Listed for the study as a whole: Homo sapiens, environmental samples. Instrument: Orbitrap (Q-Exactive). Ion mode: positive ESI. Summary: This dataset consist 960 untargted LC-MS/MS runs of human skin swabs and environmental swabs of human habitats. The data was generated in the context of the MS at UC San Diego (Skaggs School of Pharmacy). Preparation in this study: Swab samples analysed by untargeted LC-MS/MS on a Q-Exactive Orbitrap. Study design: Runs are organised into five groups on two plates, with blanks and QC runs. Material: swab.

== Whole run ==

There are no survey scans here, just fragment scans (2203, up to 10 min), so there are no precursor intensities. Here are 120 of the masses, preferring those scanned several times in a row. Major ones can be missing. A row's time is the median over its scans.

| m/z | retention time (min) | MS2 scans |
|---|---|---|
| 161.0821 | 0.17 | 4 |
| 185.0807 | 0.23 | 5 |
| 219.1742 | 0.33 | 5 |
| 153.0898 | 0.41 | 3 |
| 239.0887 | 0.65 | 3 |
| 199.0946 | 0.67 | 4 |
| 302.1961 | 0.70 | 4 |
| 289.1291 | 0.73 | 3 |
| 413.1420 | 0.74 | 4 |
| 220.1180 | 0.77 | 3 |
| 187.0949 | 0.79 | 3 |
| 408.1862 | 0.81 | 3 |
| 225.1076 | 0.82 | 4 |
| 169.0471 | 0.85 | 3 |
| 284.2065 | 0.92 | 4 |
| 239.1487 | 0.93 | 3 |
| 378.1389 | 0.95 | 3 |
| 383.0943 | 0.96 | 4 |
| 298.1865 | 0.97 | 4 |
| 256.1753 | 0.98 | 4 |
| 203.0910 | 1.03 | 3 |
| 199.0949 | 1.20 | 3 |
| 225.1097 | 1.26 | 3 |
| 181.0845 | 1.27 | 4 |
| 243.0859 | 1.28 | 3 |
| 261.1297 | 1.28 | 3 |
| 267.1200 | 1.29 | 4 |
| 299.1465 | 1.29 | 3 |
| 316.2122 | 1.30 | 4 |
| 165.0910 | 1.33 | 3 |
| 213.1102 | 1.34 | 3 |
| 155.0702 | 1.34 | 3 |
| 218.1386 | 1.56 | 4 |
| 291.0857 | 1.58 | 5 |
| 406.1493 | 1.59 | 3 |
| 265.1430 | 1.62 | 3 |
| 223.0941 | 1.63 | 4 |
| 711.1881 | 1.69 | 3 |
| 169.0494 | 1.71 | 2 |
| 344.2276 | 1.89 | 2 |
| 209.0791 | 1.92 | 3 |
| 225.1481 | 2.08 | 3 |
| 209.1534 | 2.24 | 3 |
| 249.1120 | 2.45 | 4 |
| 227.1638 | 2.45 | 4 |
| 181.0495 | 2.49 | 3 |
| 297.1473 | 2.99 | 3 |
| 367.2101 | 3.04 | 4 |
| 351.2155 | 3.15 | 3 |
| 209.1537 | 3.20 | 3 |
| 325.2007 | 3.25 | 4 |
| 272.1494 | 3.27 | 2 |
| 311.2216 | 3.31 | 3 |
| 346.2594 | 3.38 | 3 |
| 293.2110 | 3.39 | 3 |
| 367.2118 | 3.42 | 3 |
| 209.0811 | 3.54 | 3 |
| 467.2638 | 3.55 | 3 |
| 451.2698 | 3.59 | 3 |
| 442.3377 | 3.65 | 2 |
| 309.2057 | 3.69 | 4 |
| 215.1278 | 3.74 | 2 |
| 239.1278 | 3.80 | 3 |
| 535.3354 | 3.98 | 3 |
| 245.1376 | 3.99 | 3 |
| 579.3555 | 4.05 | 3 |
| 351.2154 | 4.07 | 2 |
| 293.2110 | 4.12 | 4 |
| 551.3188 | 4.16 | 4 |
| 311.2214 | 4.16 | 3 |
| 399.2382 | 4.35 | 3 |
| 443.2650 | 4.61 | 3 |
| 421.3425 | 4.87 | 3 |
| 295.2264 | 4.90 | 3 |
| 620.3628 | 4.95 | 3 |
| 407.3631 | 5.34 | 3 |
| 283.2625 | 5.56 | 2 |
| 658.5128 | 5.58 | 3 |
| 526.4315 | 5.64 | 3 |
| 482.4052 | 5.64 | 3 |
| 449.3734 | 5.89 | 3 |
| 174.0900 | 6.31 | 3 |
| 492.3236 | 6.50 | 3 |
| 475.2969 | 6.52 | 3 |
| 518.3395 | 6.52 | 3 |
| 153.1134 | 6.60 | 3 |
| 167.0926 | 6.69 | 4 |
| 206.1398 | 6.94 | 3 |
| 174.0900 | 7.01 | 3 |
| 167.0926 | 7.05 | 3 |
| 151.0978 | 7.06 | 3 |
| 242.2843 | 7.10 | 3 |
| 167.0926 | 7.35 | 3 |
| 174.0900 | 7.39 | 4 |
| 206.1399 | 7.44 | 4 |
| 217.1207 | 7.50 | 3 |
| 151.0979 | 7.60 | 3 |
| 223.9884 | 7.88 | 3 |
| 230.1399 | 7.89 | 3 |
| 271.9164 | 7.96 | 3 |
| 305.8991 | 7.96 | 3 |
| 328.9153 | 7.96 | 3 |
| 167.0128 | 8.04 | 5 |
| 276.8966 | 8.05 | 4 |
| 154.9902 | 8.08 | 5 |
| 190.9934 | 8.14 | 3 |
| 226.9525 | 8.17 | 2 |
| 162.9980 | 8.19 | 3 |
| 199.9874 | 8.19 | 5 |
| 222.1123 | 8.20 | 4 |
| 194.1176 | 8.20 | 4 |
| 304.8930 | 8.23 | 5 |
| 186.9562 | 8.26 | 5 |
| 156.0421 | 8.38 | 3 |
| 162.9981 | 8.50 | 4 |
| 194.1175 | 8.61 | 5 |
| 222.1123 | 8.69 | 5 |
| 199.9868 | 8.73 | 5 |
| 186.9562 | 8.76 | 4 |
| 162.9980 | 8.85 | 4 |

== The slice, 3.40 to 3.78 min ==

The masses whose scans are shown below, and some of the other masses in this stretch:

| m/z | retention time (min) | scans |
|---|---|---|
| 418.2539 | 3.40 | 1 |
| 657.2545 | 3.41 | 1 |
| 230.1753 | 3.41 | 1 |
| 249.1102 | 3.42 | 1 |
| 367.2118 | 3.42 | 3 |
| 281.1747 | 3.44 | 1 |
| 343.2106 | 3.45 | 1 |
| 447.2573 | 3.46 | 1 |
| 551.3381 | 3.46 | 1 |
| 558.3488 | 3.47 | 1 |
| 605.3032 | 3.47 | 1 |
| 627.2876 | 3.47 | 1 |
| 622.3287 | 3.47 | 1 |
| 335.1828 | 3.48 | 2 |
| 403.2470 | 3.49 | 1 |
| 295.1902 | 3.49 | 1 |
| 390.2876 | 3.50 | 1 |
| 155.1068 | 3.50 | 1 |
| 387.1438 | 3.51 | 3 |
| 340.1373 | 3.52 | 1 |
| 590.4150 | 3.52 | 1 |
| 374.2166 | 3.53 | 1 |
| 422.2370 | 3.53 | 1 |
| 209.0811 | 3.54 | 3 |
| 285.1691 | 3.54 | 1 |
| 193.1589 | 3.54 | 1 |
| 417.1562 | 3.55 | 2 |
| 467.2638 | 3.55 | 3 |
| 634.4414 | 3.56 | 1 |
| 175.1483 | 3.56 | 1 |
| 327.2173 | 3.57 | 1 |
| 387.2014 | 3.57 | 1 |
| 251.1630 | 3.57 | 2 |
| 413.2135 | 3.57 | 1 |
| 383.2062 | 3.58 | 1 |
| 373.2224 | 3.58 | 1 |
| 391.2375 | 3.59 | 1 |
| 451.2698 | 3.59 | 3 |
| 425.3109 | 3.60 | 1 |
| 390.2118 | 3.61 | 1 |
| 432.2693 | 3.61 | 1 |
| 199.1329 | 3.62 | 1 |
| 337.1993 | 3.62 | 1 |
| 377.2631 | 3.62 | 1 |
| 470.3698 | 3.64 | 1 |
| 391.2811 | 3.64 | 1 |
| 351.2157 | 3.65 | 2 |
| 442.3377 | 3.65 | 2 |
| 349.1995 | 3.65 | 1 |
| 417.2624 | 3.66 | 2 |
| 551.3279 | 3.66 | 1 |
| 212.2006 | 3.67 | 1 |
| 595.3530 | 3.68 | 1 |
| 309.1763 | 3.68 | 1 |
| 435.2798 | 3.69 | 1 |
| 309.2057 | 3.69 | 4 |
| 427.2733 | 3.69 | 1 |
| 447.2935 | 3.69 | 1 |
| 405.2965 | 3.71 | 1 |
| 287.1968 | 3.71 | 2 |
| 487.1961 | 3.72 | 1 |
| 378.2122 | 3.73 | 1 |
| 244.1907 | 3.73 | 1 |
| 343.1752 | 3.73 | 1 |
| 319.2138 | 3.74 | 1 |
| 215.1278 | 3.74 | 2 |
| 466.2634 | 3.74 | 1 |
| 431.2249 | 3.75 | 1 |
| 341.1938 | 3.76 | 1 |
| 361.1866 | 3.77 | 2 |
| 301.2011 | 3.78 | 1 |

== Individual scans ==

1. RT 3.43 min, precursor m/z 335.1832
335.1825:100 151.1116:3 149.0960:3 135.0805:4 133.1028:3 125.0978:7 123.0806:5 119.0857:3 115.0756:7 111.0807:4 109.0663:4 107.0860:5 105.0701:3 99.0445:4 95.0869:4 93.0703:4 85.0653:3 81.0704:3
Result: C17H28NaO5+; most likely C17H28O5 as [M+Na]+. No structure assigned.
Peak assignments:
- m/z 81.0704 C6H9+
- m/z 85.0653 C5H9O+
- m/z 93.0703 C7H9+
- m/z 99.0445 C5H7O2+
- m/z 105.0701 C8H9+
- m/z 107.0860 C8H11+
- m/z 111.0807 C7H11O+
- m/z 115.0756 C6H11O2+
- m/z 119.0857 C9H11+
- m/z 123.0806 C8H11O+
- m/z 135.0805 C9H11O+
- m/z 149.0960 C10H13O+
- m/z 151.1116 C10H15O+
- m/z 335.1825 C17H28NaO5+ precursor

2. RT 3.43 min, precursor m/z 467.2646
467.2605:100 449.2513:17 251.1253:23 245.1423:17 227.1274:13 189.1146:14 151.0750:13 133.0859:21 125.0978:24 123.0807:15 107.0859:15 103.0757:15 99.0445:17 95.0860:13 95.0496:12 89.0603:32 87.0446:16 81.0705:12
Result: Low-mass fragments fit 123.0807 C8H11O+, 107.0859 C8H11+, 103.0757 C5H11O2+, 99.0445 C5H7O2+, 95.0860 C7H11+, 95.0496 C6H7O+, 89.0603 C4H9O2+, 87.0446 C4H7O2+, 81.0705 C6H9+. Possible markers: 89.0603 (polyethylene glycol unit). No formula scored well. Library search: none.

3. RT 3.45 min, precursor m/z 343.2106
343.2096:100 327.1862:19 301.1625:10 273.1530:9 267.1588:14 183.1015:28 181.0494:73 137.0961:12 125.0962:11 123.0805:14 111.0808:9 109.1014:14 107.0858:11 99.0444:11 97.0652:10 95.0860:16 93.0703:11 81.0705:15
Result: Low-mass fragments fit 137.0961 C9H13O+, 123.0805 C8H11O+, 111.0808 C7H11O+, 109.1014 C8H13+, 107.0858 C8H11+, 99.0444 C5H7O2+, 97.0652 C6H9O+, 95.0860 C7H11+, 93.0703 C7H9+, 81.0705 C6H9+. No formula scored well. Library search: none.

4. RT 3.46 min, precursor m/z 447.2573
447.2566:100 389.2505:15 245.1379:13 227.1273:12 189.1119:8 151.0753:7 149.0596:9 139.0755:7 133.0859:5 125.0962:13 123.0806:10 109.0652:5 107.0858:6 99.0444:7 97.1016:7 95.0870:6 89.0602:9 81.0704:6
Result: Low-mass fragments fit 123.0806 C8H11O+, 109.0652 C7H9O+, 107.0858 C8H11+, 99.0444 C5H7O2+, 97.1016 C7H13+, 89.0602 C4H9O2+, 81.0704 C6H9+. Possible markers: 89.0602 (polyethylene glycol unit). No formula scored well. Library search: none.

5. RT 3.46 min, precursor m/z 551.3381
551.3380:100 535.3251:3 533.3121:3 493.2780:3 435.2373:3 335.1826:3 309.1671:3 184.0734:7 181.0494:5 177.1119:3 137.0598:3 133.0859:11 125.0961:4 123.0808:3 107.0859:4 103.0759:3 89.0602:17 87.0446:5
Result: Low-mass fragments fit 123.0808 C8H11O+, 107.0859 C8H11+, 103.0759 C5H11O2+, 89.0602 C4H9O2+, 87.0446 C4H7O2+. Possible markers: 89.0602 (polyethylene glycol unit). No formula scored well. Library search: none.

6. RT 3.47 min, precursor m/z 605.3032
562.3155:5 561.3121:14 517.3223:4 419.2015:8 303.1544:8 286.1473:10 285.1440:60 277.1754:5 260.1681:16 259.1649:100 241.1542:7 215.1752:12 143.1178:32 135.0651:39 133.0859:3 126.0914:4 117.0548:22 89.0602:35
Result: Low-mass fragments fit 143.1178 C7H15N2O+, 117.0548 C5H9O3+, 89.0602 C4H9O2+. Possible markers: 89.0602 (polyethylene glycol unit). Candidate ion formulas, none certain: C26H45N4O12+, score 0.26. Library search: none.

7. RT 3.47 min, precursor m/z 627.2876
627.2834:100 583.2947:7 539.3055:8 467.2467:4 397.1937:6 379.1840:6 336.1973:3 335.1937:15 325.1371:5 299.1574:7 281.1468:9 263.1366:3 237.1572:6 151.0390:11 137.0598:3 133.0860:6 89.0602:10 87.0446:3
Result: Low-mass fragments fit 89.0602 C4H9O2+, 87.0446 C4H7O2+. Possible markers: 89.0602 (polyethylene glycol unit). No formula scored well. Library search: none.

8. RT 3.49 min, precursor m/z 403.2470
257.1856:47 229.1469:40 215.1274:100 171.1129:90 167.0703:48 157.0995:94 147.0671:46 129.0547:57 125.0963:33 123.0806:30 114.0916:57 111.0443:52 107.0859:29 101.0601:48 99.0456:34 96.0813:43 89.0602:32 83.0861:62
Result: Tentative composition C24H35O5+.

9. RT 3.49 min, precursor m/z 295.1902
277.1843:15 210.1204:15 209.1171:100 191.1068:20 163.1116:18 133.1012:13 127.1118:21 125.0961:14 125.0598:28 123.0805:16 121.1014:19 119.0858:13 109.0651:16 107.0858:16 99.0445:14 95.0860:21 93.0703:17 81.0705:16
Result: C17H27O4+; most likely C17H26O4 as [M+H]+. No structure assigned.
Peak assignments:
- m/z 81.0705 C6H9+
- m/z 93.0703 C7H9+
- m/z 95.0860 C7H11+
- m/z 99.0445 C5H7O2+
- m/z 107.0858 C8H11+
- m/z 109.0651 C7H9O+
- m/z 119.0858 C9H11+
- m/z 121.1014 C9H13+
- m/z 123.0805 C8H11O+
- m/z 125.0598 C7H9O2+
- m/z 127.1118 C8H15O+
- m/z 163.1116 C11H15O+
- m/z 191.1068 C12H15O2+
- m/z 209.1171 C12H17O3+ loss of C5H10O

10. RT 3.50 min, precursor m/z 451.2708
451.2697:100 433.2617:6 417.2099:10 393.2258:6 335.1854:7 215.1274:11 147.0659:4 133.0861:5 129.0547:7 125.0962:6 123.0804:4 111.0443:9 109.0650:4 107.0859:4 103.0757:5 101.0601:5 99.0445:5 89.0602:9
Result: Precursor loses H2O to 433.2617. Low-mass fragments fit 129.0547 C6H9O3+, 123.0804 C8H11O+, 111.0443 C6H7O2+, 109.0650 C7H9O+, 107.0859 C8H11+, 103.0757 C5H11O2+, 101.0601 C5H9O2+, 99.0445 C5H7O2+, 89.0602 C4H9O2+. Possible markers: 89.0602 (polyethylene glycol unit). No formula scored well. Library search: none.

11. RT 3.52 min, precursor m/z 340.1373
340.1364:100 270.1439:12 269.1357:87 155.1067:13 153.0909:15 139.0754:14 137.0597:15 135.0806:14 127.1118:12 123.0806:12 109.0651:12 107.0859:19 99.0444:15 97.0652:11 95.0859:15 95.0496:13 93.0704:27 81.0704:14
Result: Low-mass fragments fit 155.1067 C9H15O2+, 135.0806 C9H11O+, 127.1118 C8H15O+, 123.0806 C8H11O+, 109.0651 C7H9O+, 107.0859 C8H11+, 99.0444 C5H7O2+, 97.0652 C6H9O+, 95.0859 C7H11+, 95.0496 C6H7O+, 93.0704 C7H9+, 81.0704 C6H9+. Candidate ion formulas, none certain: C20H22NO2S+, score 0.15. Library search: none.

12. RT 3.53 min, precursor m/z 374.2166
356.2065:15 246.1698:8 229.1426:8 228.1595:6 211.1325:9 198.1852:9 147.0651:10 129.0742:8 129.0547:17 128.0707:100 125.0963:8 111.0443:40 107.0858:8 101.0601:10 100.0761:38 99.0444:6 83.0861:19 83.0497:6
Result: Formula C18H31NO7 ([M+H]+), rings plus double bonds: 4. No structure assigned.
Peak assignments:
- m/z 83.0497 C5H7O+
- m/z 83.0861 C6H11+
- m/z 99.0444 C5H7O2+
- m/z 100.0761 C5H10NO+
- m/z 101.0601 C5H9O2+
- m/z 107.0858 C8H11+
- m/z 111.0443 C6H7O2+
- m/z 128.0707 C6H10NO2+
- m/z 129.0547 C6H9O3+
- m/z 147.0651 C6H11O4+
- m/z 198.1852 C12H24NO+
- m/z 211.1325 C12H19O3+
- m/z 228.1595 C12H22NO3+
- m/z 246.1698 C12H24NO4+
- m/z 356.2065 C18H30NO6+ loss of H2O

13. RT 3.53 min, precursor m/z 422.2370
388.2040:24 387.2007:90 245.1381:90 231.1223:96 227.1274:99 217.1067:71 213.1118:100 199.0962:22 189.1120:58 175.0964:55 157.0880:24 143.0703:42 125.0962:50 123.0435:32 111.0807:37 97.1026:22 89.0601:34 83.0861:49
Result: Composition C19H36NO9+; not identified further. Class: Glycerolipids.
Peak assignments:
- m/z 83.0861 C6H11+
- m/z 89.0601 C4H9O2+
- m/z 111.0807 C7H11O+
- m/z 123.0435 C7H7O2+
- m/z 143.0703 C7H11O3+
- m/z 157.0880 C11H11N+•
- m/z 175.0964 C8H15O4+
- m/z 189.1120 C9H17O4+
- m/z 199.0962 C10H15O4+
- m/z 213.1118 C11H17O4+
- m/z 217.1067 C10H17O5+
- m/z 227.1274 C12H19O4+
- m/z 231.1223 C11H19O5+
- m/z 245.1381 C12H21O5+
- m/z 387.2007 C19H31O8+ loss of H2O + NH3

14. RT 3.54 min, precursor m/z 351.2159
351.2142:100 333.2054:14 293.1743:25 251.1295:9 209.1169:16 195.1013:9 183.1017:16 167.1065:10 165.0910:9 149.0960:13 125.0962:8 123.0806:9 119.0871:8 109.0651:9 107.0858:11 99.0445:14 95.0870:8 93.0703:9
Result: Precursor loses H2O to 333.2054. Candidate ion formulas, none certain: C20H31O5+, score 0.90. Assuming C20H31O5+: fragments: 333.2054 C20H29O4+, 293.1743 C17H25O4+, 209.1169 C12H17O3+, 195.1013 C11H15O3+, 183.1017 C10H15O3+, 167.1065 C10H15O2+, 165.0910 C10H13O2+, 149.0960 C10H13O+, 123.0806 C8H11O+, 109.0651 C7H9O+, 107.0858 C8H11+, 99.0445 C5H7O2+, 93.0703 C7H9+. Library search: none.

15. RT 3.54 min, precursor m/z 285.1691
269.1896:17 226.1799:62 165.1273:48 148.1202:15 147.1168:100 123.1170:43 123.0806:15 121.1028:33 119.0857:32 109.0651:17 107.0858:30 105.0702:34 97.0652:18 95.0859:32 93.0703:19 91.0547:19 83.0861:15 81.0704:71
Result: Precursor loses C6H10O5 to 123.1170. Low-mass fragments fit 165.1273 C11H17O+, 147.1168 C11H15+, 123.1170 C9H15+, 123.0806 C8H11O+, 119.0857 C9H11+, 109.0651 C7H9O+, 107.0858 C8H11+, 105.0702 C8H9+, 97.0652 C6H9O+, 95.0859 C7H11+, 93.0703 C7H9+, 91.0547 C7H7+, 83.0861 C6H11+, 81.0704 C6H9+. Possible markers: 91.0547 (benzyl or tropylium). No formula scored well. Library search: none.

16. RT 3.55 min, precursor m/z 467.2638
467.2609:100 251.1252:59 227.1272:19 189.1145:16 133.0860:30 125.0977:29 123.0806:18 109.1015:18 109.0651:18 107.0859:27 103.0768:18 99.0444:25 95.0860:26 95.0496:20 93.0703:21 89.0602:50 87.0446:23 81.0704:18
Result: Low-mass fragments fit 123.0806 C8H11O+, 109.1015 C8H13+, 109.0651 C7H9O+, 107.0859 C8H11+, 99.0444 C5H7O2+, 95.0860 C7H11+, 95.0496 C6H7O+, 93.0703 C7H9+, 89.0602 C4H9O2+, 87.0446 C4H7O2+, 81.0704 C6H9+. Possible markers: 89.0602 (polyethylene glycol unit). No formula scored well. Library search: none.

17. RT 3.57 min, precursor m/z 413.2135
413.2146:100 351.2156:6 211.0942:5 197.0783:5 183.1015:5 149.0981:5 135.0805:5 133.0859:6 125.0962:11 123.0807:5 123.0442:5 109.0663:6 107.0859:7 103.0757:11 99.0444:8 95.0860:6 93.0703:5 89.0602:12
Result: C19H34NaO8+; most likely C19H34O8 as [M+Na]+. No structure assigned. Another ion of the same compound would help confirm this.
Peak assignments:
- m/z 89.0602 C4H9O2+
- m/z 93.0703 C7H9+
- m/z 95.0860 C7H11+
- m/z 99.0444 C5H7O2+
- m/z 103.0757 C5H11O2+
- m/z 107.0859 C8H11+
- m/z 123.0442 C7H7O2+
- m/z 123.0807 C8H11O+
- m/z 135.0805 C9H11O+
- m/z 183.1015 C10H15O3+
- m/z 197.0783 C8H14NaO4+
- m/z 211.0942 C9H16NaO4+
- m/z 351.2156 C18H32NaO5+ loss of CH2O3
- m/z 413.2146 C19H34NaO8+ precursor

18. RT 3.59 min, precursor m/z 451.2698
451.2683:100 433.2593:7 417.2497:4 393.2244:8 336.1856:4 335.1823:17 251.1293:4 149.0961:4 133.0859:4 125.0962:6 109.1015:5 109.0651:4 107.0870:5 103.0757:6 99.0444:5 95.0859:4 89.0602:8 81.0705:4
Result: Precursor loses H2O to 433.2593. Low-mass fragments fit 149.0961 C10H13O+, 109.1015 C8H13+, 109.0651 C7H9O+, 103.0757 C5H11O2+, 99.0444 C5H7O2+, 95.0859 C7H11+, 89.0602 C4H9O2+, 81.0705 C6H9+. Possible markers: 89.0602 (polyethylene glycol unit). No formula scored well. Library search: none.

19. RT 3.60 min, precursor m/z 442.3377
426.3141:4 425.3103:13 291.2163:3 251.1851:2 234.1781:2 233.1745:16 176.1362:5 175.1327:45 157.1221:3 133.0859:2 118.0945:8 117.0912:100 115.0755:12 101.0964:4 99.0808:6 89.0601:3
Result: Likely PPG (7), CC(O)COC(C)COC(C)COC(C)COC(C)COC(C)COC(C)CO (C21H44O8, [M+NH4]+). Class: Organooxygen compounds.
Peak assignments:
- m/z 99.0808 C6H11O+
- m/z 101.0964 C6H13O+
- m/z 115.0755 C6H11O2+
- m/z 117.0912 C6H13O2+
- m/z 175.1327 C9H19O3+
- m/z 233.1745 C12H25O4+
- m/z 425.3103 C21H45O8+ loss of NH3
Structure candidates for C21H44O8 [M+NH4]+, most likely first:
- PPG (7), CC(O)COC(C)COC(C)COC(C)COC(C)COC(C)COC(C)CO 0.75
- CC(O)COCC(C)OCC(C)OCC(C)OCC(C)OCC(C)OCC(C)O 0.04
- not listed 0.21

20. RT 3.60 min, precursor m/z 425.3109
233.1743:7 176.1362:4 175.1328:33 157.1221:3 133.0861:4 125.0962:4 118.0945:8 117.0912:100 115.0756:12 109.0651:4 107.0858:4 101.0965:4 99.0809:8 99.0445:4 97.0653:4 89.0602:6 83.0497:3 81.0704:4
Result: Appears at about the same time as scan 19, and together they fit one molecule, C21H44O8, as [M+NH4]+ there and [M+H]+ here. Likely PPG (7), CC(O)COC(C)COC(C)COC(C)COC(C)COC(C)COC(C)CO or a close isomer (C21H44O8, [M+H]+). Class: Organooxygen compounds.
Peak assignments:
- m/z 89.0602 C4H9O2+
- m/z 99.0809 C6H11O+
- m/z 109.0651 C7H9O+
- m/z 115.0756 C6H11O2+
- m/z 117.0912 C6H13O2+
- m/z 175.1328 C9H19O3+
- m/z 233.1743 C12H25O4+
Structure candidates for C21H44O8 [M+H]+, most likely first:
- PPG (7), CC(O)COC(C)COC(C)COC(C)COC(C)COC(C)COC(C)CO 0.34
- OCCCOCCCOCCCOCCCOCCCOCCCOCCCO 0.05
- CC(O)COCC(C)OCC(C)OCC(C)OCC(C)OCC(C)OCC(C)O 0.04
- not listed 0.57

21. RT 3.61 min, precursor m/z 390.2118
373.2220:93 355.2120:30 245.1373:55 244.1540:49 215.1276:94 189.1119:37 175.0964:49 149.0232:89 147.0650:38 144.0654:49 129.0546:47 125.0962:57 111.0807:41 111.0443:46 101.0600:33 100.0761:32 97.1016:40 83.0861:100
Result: Tentative composition C18H32NO8+.
Peak assignments:
- m/z 83.0861 C6H11+
- m/z 97.1016 C7H13+
- m/z 101.0600 C5H9O2+
- m/z 111.0443 C6H7O2+
- m/z 111.0807 C7H11O+
- m/z 129.0546 C6H9O3+
- m/z 147.0650 C6H11O4+
- m/z 149.0232 C8H5O3+
- m/z 175.0964 C8H15O4+
- m/z 189.1119 C9H17O4+
- m/z 215.1276 C11H19O4+
- m/z 244.1540 C12H22NO4+

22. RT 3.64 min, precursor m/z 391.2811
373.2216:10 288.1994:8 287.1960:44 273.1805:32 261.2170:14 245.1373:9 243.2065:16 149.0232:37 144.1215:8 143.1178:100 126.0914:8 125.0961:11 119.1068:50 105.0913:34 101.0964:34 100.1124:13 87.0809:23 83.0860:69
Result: Candidate ion formulas, none certain: C19H39N2O6+, score 0.69; C20H35N6O2+, score 0.08. The first would be C19H38N2O6 as [M+H]+. Assuming C19H39N2O6+: assigned ions: 287.1960 C14H27N2O4+, 273.1805 C13H25N2O4+, 261.2170 C13H29N2O3+, 243.2065 C13H27N2O2+, 149.0232 C8H5O3+, 143.1178 C7H15N2O+, 126.0914 C7H12NO+, 119.1068 C6H15O2+, 105.0913 C5H13O2+, 101.0964 C6H13O+, 100.1124 C6H14N+, 87.0809 C5H11O+, 83.0860 C6H11+. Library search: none.

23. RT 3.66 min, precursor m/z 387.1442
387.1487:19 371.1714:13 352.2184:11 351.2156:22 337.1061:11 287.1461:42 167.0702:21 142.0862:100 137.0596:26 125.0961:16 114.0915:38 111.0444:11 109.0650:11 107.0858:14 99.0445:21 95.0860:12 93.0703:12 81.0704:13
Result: Composition C21H23O7+; not identified further. A better scan would help confirm this. Much of the strong signal is not assigned to this ion.

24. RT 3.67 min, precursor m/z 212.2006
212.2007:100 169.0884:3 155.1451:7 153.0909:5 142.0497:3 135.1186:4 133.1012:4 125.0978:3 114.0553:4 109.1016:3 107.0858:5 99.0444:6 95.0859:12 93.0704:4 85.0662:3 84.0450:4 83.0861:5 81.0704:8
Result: C13H26NO+; most likely C13H25NO as [M+H]+. No structure assigned.

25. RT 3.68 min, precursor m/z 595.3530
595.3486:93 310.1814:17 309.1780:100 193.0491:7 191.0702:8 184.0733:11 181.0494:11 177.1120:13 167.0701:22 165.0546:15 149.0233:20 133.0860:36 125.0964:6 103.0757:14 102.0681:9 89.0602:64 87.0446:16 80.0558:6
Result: Low-mass fragments fit 103.0757 C5H11O2+, 89.0602 C4H9O2+, 87.0446 C4H7O2+. Possible markers: 89.0602 (polyethylene glycol unit). No formula scored well. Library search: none.

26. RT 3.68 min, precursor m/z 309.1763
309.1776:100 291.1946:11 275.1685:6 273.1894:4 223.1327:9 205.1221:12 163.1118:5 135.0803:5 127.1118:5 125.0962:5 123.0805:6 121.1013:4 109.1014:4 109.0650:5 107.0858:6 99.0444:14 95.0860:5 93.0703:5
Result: Low-mass fragments fit 109.1014 C8H13+, 109.0650 C7H9O+, 107.0858 C8H11+, 99.0444 C5H7O2+, 95.0860 C7H11+, 93.0703 C7H9+. No formula scored well. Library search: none.

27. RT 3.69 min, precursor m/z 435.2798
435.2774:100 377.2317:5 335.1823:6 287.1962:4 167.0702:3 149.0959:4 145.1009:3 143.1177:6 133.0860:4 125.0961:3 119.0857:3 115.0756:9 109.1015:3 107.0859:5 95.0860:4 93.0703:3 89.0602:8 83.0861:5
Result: Low-mass fragments fit 145.1009 C11H13+, 143.1177 C7H15N2O+, 119.0857 C9H11+, 115.0756 C6H11O2+, 109.1015 C8H13+, 107.0859 C8H11+, 95.0860 C7H11+, 93.0703 C7H9+, 89.0602 C4H9O2+, 83.0861 C6H11+. Possible markers: 89.0602 (polyethylene glycol unit). Candidate ion formulas, none certain: C19H39N4O7+, score 0.16. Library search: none.

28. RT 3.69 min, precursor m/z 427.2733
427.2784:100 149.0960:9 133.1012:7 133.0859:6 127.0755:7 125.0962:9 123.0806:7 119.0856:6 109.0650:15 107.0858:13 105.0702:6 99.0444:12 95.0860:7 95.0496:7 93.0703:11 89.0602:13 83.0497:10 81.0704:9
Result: Low-mass fragments fit 149.0960 C10H13O+, 127.0755 C7H11O2+, 123.0806 C8H11O+, 119.0856 C9H11+, 109.0650 C7H9O+, 107.0858 C8H11+, 105.0702 C8H9+, 99.0444 C5H7O2+, 95.0860 C7H11+, 95.0496 C6H7O+, 93.0703 C7H9+, 89.0602 C4H9O2+, 83.0497 C5H7O+, 81.0704 C6H9+. Possible markers: 89.0602 (polyethylene glycol unit). No formula scored well. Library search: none.

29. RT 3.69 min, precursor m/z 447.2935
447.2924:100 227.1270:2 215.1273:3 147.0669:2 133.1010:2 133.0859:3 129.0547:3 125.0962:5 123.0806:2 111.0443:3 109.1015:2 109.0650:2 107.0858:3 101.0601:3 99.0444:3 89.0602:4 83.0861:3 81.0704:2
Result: Comes out with scan 19, and the two masses fit one molecule, C21H44O8, as [M+NH4]+ there and [M+Na]+ here. The ion is then C21H44NaO8+.
Peak assignments:
- m/z 81.0704 C6H9+
- m/z 83.0861 C6H11+
- m/z 89.0602 C4H9O2+
- m/z 99.0444 C5H7O2+
- m/z 101.0601 C5H9O2+
- m/z 107.0858 C8H11+
- m/z 109.0650 C7H9O+
- m/z 109.1015 C8H13+
- m/z 111.0443 C6H7O2+
- m/z 123.0806 C8H11O+
- m/z 129.0547 C6H9O3+
- m/z 215.1273 C11H19O4+
- m/z 227.1270 C12H19O4+
- m/z 447.2924 C21H44NaO8+ precursor

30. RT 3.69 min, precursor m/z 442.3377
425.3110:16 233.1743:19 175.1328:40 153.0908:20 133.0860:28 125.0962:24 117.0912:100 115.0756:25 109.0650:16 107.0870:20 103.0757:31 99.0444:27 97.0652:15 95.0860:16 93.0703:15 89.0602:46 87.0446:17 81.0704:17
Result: Likely PPG (7), CC(O)COC(C)COC(C)COC(C)COC(C)COC(C)COC(C)CO or a close isomer (C21H44O8, [M+NH4]+). Class: Organooxygen compounds.
Peak assignments:
- m/z 81.0704 C6H9+
- m/z 87.0446 C4H7O2+
- m/z 89.0602 C4H9O2+
- m/z 93.0703 C7H9+
- m/z 95.0860 C7H11+
- m/z 97.0652 C6H9O+
- m/z 99.0444 C5H7O2+
- m/z 103.0757 C5H11O2+
- m/z 109.0650 C7H9O+
- m/z 115.0756 C6H11O2+
- m/z 117.0912 C6H13O2+
- m/z 153.0908 C9H13O2+
- m/z 175.1328 C9H19O3+
- m/z 233.1743 C12H25O4+
- m/z 425.3110 C21H45O8+ loss of NH3
Structure candidates for C21H44O8 [M+NH4]+, most likely first:
- PPG (7), CC(O)COC(C)COC(C)COC(C)COC(C)COC(C)COC(C)CO 0.42
- OCCCOCCCOCCCOCCCOCCCOCCCOCCCO 0.10
- CC(O)COCC(C)OCC(C)OCC(C)OCC(C)OCC(C)OCC(C)O 0.07
- not listed 0.41

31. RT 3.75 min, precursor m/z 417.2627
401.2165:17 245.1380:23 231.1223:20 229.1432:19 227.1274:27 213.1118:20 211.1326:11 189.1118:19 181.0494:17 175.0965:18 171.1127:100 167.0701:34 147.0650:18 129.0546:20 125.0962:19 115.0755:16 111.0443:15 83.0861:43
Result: Tentative composition C23H38NaO5+. Another ion of the same compound would help confirm this.
Peak assignments:
- m/z 83.0861 C6H11+
- m/z 111.0443 C6H7O2+
- m/z 115.0755 C6H11O2+
- m/z 129.0546 C6H9O3+
- m/z 147.0650 C6H11O4+
- m/z 167.0701 C9H11O3+
- m/z 175.0965 C8H15O4+
- m/z 181.0494 C9H9O4+
- m/z 189.1118 C9H17O4+
- m/z 211.1326 C12H19O3+
- m/z 213.1118 C11H17O4+
- m/z 227.1274 C12H19O4+
- m/z 229.1432 C12H21O4+
- m/z 231.1223 C11H19O5+
- m/z 245.1380 C12H21O5+

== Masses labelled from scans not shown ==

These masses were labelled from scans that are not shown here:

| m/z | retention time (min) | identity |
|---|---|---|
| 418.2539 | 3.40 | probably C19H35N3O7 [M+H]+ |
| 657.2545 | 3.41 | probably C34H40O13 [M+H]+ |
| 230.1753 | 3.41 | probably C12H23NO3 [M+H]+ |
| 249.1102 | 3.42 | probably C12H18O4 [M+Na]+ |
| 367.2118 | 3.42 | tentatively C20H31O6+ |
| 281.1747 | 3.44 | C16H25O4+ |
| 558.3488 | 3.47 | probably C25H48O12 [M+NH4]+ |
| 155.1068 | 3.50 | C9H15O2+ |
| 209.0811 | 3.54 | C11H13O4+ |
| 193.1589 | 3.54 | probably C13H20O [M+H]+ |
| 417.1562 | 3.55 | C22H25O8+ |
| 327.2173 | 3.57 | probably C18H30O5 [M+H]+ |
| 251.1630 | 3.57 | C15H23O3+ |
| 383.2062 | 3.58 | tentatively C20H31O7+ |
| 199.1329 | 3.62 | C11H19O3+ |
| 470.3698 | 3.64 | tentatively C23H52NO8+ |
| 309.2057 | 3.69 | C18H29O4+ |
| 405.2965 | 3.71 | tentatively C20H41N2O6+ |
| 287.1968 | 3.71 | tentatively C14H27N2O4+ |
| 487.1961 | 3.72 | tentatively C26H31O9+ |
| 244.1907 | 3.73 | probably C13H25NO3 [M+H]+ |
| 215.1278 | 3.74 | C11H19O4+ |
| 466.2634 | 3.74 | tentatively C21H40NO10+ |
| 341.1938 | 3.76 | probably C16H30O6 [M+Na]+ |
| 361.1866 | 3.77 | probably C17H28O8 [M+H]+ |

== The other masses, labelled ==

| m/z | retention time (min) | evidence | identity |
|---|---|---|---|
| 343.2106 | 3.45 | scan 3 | unknown |
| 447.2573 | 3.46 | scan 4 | unknown |
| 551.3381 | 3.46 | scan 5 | unknown |
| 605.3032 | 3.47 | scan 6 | unknown |
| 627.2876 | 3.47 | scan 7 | unknown |
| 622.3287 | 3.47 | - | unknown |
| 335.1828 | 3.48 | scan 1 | probably C17H28O5 [M+Na]+ |
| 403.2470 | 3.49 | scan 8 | tentatively C24H35O5+ |
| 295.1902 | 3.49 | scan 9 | probably C17H26O4 [M+H]+ |
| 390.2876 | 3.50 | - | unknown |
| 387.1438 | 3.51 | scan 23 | probably C21H23O7+ (the spectrum may be mixed) |
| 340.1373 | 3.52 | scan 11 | unknown |
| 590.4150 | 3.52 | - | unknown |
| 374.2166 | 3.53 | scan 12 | probably C18H31NO7 [M+H]+ |
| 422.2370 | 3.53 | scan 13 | C19H36NO9+ |
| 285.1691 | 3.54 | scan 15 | unknown |
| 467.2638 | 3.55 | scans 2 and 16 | unknown |
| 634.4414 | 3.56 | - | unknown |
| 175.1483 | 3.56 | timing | probably [M+H-H2O]+ of the molecule that gives 193.1589 (C13H20O) |
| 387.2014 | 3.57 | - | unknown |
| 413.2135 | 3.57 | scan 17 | probably C19H34O8 [M+Na]+ |
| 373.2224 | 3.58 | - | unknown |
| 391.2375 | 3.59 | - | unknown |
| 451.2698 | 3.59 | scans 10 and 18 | unknown |
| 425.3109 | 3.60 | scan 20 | likely PPG (7) or an isomer, C21H44O8 [M+H]+, usually a lab contaminant |
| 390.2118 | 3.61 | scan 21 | tentatively C18H32NO8+ |
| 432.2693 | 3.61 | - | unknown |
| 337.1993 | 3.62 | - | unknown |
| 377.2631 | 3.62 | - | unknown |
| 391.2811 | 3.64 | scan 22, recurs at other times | unknown (perhaps background, or a peak's tail) |
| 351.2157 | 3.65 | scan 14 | unknown |
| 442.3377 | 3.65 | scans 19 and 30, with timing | probably [M+NH4]+ of the molecule that gives 425.3109 (likely PPG (7) or an isomer), usually a lab contaminant |
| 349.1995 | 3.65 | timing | probably [M+Na]+ of the molecule that gives 327.2173 (C18H30O5) |
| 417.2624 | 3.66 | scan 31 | tentatively C23H38NaO5+ |
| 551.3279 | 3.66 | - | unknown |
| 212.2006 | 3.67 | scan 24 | probably C13H25NO [M+H]+ |
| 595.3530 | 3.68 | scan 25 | unknown |
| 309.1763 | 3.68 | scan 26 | unknown |
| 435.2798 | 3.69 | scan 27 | unknown |
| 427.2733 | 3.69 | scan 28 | unknown |
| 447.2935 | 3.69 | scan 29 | tentatively C21H44NaO8+ |
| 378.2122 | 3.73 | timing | probably [M+NH4]+ of the molecule that gives 361.1866 (C17H28O8) |
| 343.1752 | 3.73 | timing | probably [M+H-H2O]+ of the molecule that gives 361.1866 (C17H28O8) |
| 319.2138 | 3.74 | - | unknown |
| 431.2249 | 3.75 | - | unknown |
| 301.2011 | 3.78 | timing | probably [M+H-H2O]+ of the molecule that gives 341.1938 (C16H30O6) |

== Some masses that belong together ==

- At 3.54 min, 2 masses probably come from one molecule, C13H20O: 193.1589 [M+H]+ and 175.1483 [M+H-H2O]+.
- At 3.57 min, 2 masses probably come from one molecule, C18H30O5: 327.2173 [M+H]+ and 349.1995 [M+Na]+.
- At 3.60 min, 2 masses probably come from one molecule, likely PPG (7) or an isomer (C21H44O8), usually a lab contaminant: 425.3109 [M+H]+ and 442.3377 [M+NH4]+.
- At 3.76 min, 2 masses probably come from one molecule, C16H30O6: 341.1938 [M+Na]+ and 301.2011 [M+H-H2O]+.
- At 3.77 min, 3 masses probably come from one molecule, C17H28O8: 361.1866 [M+H]+, 378.2122 [M+NH4]+ and 343.1752 [M+H-H2O]+.